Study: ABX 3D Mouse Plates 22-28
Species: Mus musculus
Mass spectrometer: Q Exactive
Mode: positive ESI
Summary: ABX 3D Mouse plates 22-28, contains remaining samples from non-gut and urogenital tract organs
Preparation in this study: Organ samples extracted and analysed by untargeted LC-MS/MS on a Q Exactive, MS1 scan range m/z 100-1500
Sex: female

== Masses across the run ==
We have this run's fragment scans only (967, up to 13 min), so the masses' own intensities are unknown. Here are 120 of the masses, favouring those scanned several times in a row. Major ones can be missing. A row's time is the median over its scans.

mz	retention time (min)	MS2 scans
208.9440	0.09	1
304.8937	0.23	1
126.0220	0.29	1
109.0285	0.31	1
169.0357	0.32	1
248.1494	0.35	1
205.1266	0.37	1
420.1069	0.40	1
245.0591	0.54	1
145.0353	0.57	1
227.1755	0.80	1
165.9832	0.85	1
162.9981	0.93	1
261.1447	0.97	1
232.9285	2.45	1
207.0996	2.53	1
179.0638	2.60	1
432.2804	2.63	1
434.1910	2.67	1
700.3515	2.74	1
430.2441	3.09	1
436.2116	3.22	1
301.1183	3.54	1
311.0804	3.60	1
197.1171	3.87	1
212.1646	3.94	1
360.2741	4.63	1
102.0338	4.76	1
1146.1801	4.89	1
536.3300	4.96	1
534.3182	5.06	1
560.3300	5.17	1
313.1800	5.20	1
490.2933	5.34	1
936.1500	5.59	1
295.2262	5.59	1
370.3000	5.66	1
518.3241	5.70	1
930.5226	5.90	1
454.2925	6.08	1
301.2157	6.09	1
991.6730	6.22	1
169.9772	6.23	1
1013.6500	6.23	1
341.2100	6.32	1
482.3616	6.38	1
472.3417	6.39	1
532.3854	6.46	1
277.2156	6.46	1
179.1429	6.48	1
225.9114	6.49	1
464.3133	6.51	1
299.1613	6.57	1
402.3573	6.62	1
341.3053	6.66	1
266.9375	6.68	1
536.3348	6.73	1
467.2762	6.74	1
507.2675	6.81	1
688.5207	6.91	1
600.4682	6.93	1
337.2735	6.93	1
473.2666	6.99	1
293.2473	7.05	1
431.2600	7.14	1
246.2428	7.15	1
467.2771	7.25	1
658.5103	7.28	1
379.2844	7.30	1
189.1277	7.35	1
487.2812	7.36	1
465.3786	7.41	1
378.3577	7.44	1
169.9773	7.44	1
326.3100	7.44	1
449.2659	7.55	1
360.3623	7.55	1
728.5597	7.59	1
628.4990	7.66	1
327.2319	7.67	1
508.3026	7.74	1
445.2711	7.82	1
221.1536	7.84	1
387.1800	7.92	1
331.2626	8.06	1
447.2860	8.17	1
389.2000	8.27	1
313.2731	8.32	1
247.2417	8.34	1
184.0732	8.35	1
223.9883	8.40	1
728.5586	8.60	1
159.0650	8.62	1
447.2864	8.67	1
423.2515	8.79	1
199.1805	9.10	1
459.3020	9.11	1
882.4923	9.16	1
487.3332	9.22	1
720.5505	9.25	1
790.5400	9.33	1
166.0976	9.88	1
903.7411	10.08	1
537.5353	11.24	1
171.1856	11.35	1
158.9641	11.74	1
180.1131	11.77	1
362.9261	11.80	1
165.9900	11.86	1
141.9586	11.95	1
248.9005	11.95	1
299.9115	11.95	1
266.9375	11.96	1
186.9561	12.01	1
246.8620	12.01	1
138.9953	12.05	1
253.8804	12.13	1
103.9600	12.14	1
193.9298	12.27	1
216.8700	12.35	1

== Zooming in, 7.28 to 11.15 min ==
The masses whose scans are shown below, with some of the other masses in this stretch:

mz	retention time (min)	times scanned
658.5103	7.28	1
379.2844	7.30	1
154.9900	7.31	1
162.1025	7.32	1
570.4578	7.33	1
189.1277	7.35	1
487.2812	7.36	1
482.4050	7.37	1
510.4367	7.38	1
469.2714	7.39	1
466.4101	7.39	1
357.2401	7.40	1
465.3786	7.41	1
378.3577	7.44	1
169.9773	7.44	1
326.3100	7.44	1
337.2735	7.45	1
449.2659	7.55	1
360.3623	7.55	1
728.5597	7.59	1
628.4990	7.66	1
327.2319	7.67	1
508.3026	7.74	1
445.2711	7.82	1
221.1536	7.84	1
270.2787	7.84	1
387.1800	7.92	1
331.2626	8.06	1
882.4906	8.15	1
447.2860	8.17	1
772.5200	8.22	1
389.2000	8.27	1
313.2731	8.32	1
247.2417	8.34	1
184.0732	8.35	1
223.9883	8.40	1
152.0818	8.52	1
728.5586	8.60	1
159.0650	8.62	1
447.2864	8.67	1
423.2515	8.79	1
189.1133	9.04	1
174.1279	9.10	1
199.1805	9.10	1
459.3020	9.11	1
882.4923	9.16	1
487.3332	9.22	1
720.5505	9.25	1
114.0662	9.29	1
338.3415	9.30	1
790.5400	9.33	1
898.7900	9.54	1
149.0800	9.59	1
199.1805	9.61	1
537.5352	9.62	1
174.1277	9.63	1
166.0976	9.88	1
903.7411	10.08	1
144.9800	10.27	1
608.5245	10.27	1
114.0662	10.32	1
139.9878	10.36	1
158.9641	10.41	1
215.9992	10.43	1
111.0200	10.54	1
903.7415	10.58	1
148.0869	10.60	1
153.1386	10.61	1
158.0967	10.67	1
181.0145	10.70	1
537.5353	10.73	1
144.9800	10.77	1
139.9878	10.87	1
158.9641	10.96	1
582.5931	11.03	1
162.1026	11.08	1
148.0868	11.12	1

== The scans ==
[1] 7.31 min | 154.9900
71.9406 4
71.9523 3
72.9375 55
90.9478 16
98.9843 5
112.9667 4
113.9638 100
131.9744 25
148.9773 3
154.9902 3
Reads as inorganic or metal-containing ion.

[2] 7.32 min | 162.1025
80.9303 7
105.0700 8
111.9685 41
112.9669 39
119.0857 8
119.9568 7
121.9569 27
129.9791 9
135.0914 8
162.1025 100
Reads as inorganic or metal-containing ion.

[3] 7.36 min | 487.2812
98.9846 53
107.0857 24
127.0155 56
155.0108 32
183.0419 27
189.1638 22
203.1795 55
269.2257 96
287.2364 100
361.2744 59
Likely formula C25H43O7P ([M+H]+, ion C25H44O7P+). This scan alone may not settle the call.
Possible structures for C25H43O7P [M+H]+ (probability):
CCCCCC=CCC=CCC=CCC=CCCCC(=O)OCC(O)COP(=O)(O)OCC (in silico), p=14%
CCCCCC=CCC=CCC=CCC=CCCCC(=O)OC(CO)COP(=O)(O)OCC (in silico), p=3%
not listed, p=83%
Fragment ions:
98.9846 = H4O4P+
107.0857 = C8H11+
127.0155 = C2H8O4P+
155.0108 = C3H8O5P+
183.0419 = C5H12O5P+
189.1638 = C14H21+
203.1795 = C15H23+
269.2257 = C20H29+
287.2364 = C20H31O+
361.2744 = C23H37O3+ (loss of C2H7O4P)

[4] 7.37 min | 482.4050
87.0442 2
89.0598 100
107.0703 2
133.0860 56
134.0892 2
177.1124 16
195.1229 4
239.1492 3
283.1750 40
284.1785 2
Likely formula C25H52O7 ([M+NH4]+, ion C25H56NO7+).
Possible structures for C25H52O7 [M+NH4]+ (probability):
CCCCCCCCCCCCCOCCOCCOCCOCCOCCOCCO, p=27%
CCCCCCCCCCCC(C)OCCOCCOCCOCCOCCOCCO (in silico), p=8%
not listed, p=65%
Fragment ions:
283.1750 = C12H27O7+ (loss of C13H29N)

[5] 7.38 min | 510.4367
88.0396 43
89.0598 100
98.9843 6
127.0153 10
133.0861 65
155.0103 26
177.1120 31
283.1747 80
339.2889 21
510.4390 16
Best ion formula, uncertain: C27H60NO7+.
Fragment ions:
283.1747 = C12H27O7+
510.4390 = C27H60NO7+ (precursor)

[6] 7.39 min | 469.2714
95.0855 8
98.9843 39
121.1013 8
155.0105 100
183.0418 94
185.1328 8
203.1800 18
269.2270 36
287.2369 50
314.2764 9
Comes out with scan 3, and together they fit one molecule, C25H43O7P, as [M+H]+ there and [M+H-H2O]+ here. That would make the ion C25H42O6P+.
Fragment ions:
95.0855 = C7H11+
98.9843 = H4O4P+
121.1013 = C9H13+
155.0105 = C3H8O5P+
183.0418 = C5H12O5P+
185.1328 = C14H17+
203.1800 = C15H23+
269.2270 = C20H29+
287.2369 = C20H31O+ (loss of C5H11O5P)

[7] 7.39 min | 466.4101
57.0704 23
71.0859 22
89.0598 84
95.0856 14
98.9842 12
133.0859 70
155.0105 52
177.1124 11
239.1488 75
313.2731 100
Ion formula C25H56NO6+; adduct and structure open.
Fragment ions:
57.0704 = C4H9+
71.0859 = C5H11+
95.0856 = C7H11+
239.1488 = C10H23O6+

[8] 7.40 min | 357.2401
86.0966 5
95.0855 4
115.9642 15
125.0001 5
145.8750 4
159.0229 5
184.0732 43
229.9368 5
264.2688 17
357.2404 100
By mass alone: 95.0855 C7H11+, 86.0966 C5H12N+. Formula: undetermined. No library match.

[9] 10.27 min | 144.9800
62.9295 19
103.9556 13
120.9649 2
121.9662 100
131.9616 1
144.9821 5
Reads as inorganic or metal-containing ion. This scan alone may not settle the call.

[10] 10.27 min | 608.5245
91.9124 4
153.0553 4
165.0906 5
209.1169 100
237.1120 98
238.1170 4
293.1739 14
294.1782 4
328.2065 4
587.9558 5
Best ion formula, uncertain: C37H70NO5+.
Fragment ions:
153.0553 = C8H9O3+
165.0906 = C10H13O2+
209.1169 = C12H17O3+
237.1120 = C13H17O4+
293.1739 = C17H25O4+

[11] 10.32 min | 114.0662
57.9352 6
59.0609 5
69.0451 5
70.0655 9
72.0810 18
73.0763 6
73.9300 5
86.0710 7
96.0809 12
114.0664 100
Likely formula C4H7N3O ([M+H]+, ion C4H8N3O+).

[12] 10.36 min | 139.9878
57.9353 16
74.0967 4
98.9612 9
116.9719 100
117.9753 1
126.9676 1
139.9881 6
Reads as inorganic or metal-containing ion. This scan alone may not settle the call.

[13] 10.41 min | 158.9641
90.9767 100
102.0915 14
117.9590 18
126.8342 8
Reads as salt cluster ion.

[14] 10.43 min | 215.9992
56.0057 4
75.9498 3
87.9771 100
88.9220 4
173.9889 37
Reads as inorganic or metal-containing ion.

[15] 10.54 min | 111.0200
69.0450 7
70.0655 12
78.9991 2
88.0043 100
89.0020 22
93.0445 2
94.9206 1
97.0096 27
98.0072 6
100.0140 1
Formula: undetermined. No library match.

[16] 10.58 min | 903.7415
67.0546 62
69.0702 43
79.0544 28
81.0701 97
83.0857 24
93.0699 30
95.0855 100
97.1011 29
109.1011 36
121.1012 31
Likely formula C57H100O6 ([M+Na]+, ion C57H100NaO6+). Likely class: Glycerolipids.
Fragment ions:
67.0546 = C5H7+
69.0702 = C5H9+
79.0544 = C6H7+
81.0701 = C6H9+
83.0857 = C6H11+
93.0699 = C7H9+
95.0855 = C7H11+
97.1011 = C7H13+
109.1011 = C8H13+
121.1012 = C9H13+

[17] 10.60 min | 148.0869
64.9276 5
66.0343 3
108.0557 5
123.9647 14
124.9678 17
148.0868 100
Ion formula C8H10N3+; adduct and structure open. This scan alone may not settle the call.

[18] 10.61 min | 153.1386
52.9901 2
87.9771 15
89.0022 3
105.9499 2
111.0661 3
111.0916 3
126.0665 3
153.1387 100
Best ion formula, uncertain: C9H17N2+. This scan alone may not settle the call.

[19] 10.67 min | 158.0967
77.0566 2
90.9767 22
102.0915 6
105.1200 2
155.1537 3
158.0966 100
Reads as inorganic or metal-containing ion. This scan alone may not settle the call.

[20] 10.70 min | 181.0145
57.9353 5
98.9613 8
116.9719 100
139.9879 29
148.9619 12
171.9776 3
Reads as inorganic or metal-containing ion.

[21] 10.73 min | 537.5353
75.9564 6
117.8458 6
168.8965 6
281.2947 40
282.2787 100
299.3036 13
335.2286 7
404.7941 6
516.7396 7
Tentatively N-[2-(hexadecanoylamino)ethyl]hexadecanamide, CCCCCCCCCCCCCCCC(=O)NCCNC(=O)CCCCCCCCCCCCCCC or a related isomer (C34H68N2O2, [M+H]+). Likely class: Fatty Acyls. This scan alone may not settle the call.
Fragment ions:
281.2947 = C18H37N2+
282.2787 = C18H36NO+

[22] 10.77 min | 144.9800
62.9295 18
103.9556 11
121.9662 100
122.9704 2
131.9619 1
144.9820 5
Reads as inorganic or metal-containing ion. This scan alone may not settle the call.

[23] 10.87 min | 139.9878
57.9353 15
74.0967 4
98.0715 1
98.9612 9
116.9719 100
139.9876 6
Reads as inorganic or metal-containing ion.

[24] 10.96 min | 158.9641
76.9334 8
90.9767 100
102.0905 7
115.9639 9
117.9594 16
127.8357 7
Reads as salt cluster ion.

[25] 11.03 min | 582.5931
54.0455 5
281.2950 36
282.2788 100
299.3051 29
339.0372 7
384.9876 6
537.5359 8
Tentatively N-[2-(hexadecanoylamino)ethyl]octadecanamide, CCCCCCCCCCCCCCCCCC(=O)NCCNC(=O)CCCCCCCCCCCCCCC or a related isomer (C36H72N2O2, [M+NH4]+).
Fragment ions:
281.2950 = C18H37N2+
282.2788 = C18H36NO+
299.3051 = C18H39N2O+
537.5359 = C34H69N2O2+ (loss of C2H7N)

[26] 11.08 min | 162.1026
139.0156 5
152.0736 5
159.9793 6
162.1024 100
Best ion formula, uncertain: C9H12N3+.

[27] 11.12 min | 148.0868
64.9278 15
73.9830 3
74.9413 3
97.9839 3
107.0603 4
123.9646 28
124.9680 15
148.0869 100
Best ion formula, uncertain: C8H10N3+.

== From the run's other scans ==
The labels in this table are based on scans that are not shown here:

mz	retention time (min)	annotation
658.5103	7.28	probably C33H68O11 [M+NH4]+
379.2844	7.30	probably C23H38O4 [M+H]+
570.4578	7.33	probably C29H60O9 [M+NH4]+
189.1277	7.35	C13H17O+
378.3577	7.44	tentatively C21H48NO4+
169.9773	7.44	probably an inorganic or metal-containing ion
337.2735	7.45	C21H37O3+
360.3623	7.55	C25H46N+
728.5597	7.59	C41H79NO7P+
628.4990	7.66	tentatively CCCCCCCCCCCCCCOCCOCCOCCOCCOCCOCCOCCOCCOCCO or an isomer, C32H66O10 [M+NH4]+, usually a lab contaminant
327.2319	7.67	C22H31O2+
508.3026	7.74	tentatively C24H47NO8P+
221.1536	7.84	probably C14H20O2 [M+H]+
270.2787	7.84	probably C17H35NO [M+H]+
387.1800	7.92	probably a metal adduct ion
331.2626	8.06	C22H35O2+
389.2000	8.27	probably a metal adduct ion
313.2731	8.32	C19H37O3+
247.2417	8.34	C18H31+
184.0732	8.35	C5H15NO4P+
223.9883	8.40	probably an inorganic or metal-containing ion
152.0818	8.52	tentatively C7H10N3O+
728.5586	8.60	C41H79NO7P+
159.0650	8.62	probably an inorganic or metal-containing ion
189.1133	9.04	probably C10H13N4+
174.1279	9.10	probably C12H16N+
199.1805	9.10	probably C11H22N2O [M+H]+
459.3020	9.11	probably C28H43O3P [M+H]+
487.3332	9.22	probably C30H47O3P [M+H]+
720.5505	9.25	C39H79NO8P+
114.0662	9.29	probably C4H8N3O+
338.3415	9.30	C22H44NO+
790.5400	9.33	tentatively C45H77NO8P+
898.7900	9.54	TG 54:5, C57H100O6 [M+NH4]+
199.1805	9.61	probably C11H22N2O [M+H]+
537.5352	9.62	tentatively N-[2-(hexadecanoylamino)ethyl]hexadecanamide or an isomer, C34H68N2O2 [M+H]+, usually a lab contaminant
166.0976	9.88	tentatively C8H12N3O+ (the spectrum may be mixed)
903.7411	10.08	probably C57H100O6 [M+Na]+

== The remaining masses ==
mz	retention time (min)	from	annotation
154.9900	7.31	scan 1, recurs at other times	probably an inorganic or metal-containing ion (perhaps background, or a peak's tail)
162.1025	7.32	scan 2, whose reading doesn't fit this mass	unassigned
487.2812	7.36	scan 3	probably C25H43O7P [M+H]+
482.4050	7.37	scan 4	probably C25H52O7 [M+NH4]+
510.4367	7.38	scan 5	tentatively C27H60NO7+
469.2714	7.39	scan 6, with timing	probably [M+H-H2O]+ of the molecule that gives 487.2812 (C25H43O7P)
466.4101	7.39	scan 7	C25H56NO6+
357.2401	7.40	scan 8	unassigned
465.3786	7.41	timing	probably [M+H]+ of the molecule that gives 482.4050 (C25H52O7)
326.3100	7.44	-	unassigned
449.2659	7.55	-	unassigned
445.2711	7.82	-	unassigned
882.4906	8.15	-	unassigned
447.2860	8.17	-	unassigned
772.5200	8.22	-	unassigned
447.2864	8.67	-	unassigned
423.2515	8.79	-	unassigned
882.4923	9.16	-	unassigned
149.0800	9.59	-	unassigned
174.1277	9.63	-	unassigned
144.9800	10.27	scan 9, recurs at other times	probably an inorganic or metal-containing ion (perhaps background, or a peak's tail)
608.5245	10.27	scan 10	tentatively C37H70NO5+
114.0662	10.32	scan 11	probably C4H7N3O [M+H]+
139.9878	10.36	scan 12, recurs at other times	probably an inorganic or metal-containing ion (perhaps background, or a peak's tail)
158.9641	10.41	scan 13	probably a salt cluster ion
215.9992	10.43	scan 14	probably an inorganic or metal-containing ion
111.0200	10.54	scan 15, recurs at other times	unassigned (perhaps background, or a peak's tail)
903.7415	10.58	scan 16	probably C57H100O6 [M+Na]+
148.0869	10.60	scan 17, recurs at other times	probably C8H10N3+ (perhaps background, or a peak's tail)
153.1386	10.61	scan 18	tentatively C9H17N2+
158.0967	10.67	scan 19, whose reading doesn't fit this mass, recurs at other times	unassigned (perhaps background, or a peak's tail)
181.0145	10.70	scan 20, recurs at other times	probably an inorganic or metal-containing ion (perhaps background, or a peak's tail)
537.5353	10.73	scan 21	tentatively N-[2-(hexadecanoylamino)ethyl]hexadecanamide or an isomer, C34H68N2O2 [M+H]+, usually a lab contaminant
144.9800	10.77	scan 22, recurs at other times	probably an inorganic or metal-containing ion (perhaps background, or a peak's tail)
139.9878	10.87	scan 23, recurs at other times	probably an inorganic or metal-containing ion (perhaps background, or a peak's tail)
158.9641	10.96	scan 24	probably a salt cluster ion
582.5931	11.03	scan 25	tentatively N-[2-(hexadecanoylamino)ethyl]octadecanamide or an isomer, C36H72N2O2 [M+NH4]+, usually a lab contaminant
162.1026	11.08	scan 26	tentatively C9H12N3+
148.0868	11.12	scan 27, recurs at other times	tentatively C8H10N3+ (perhaps background, or a peak's tail)

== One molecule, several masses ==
- At 7.36 min, 2 masses probably come from one molecule, C25H43O7P: 487.2812 [M+H]+ and 469.2714 [M+H-H2O]+.
- At 7.37 min, 2 masses probably come from one molecule, C25H52O7: 482.4050 [M+NH4]+ and 465.3786 [M+H]+.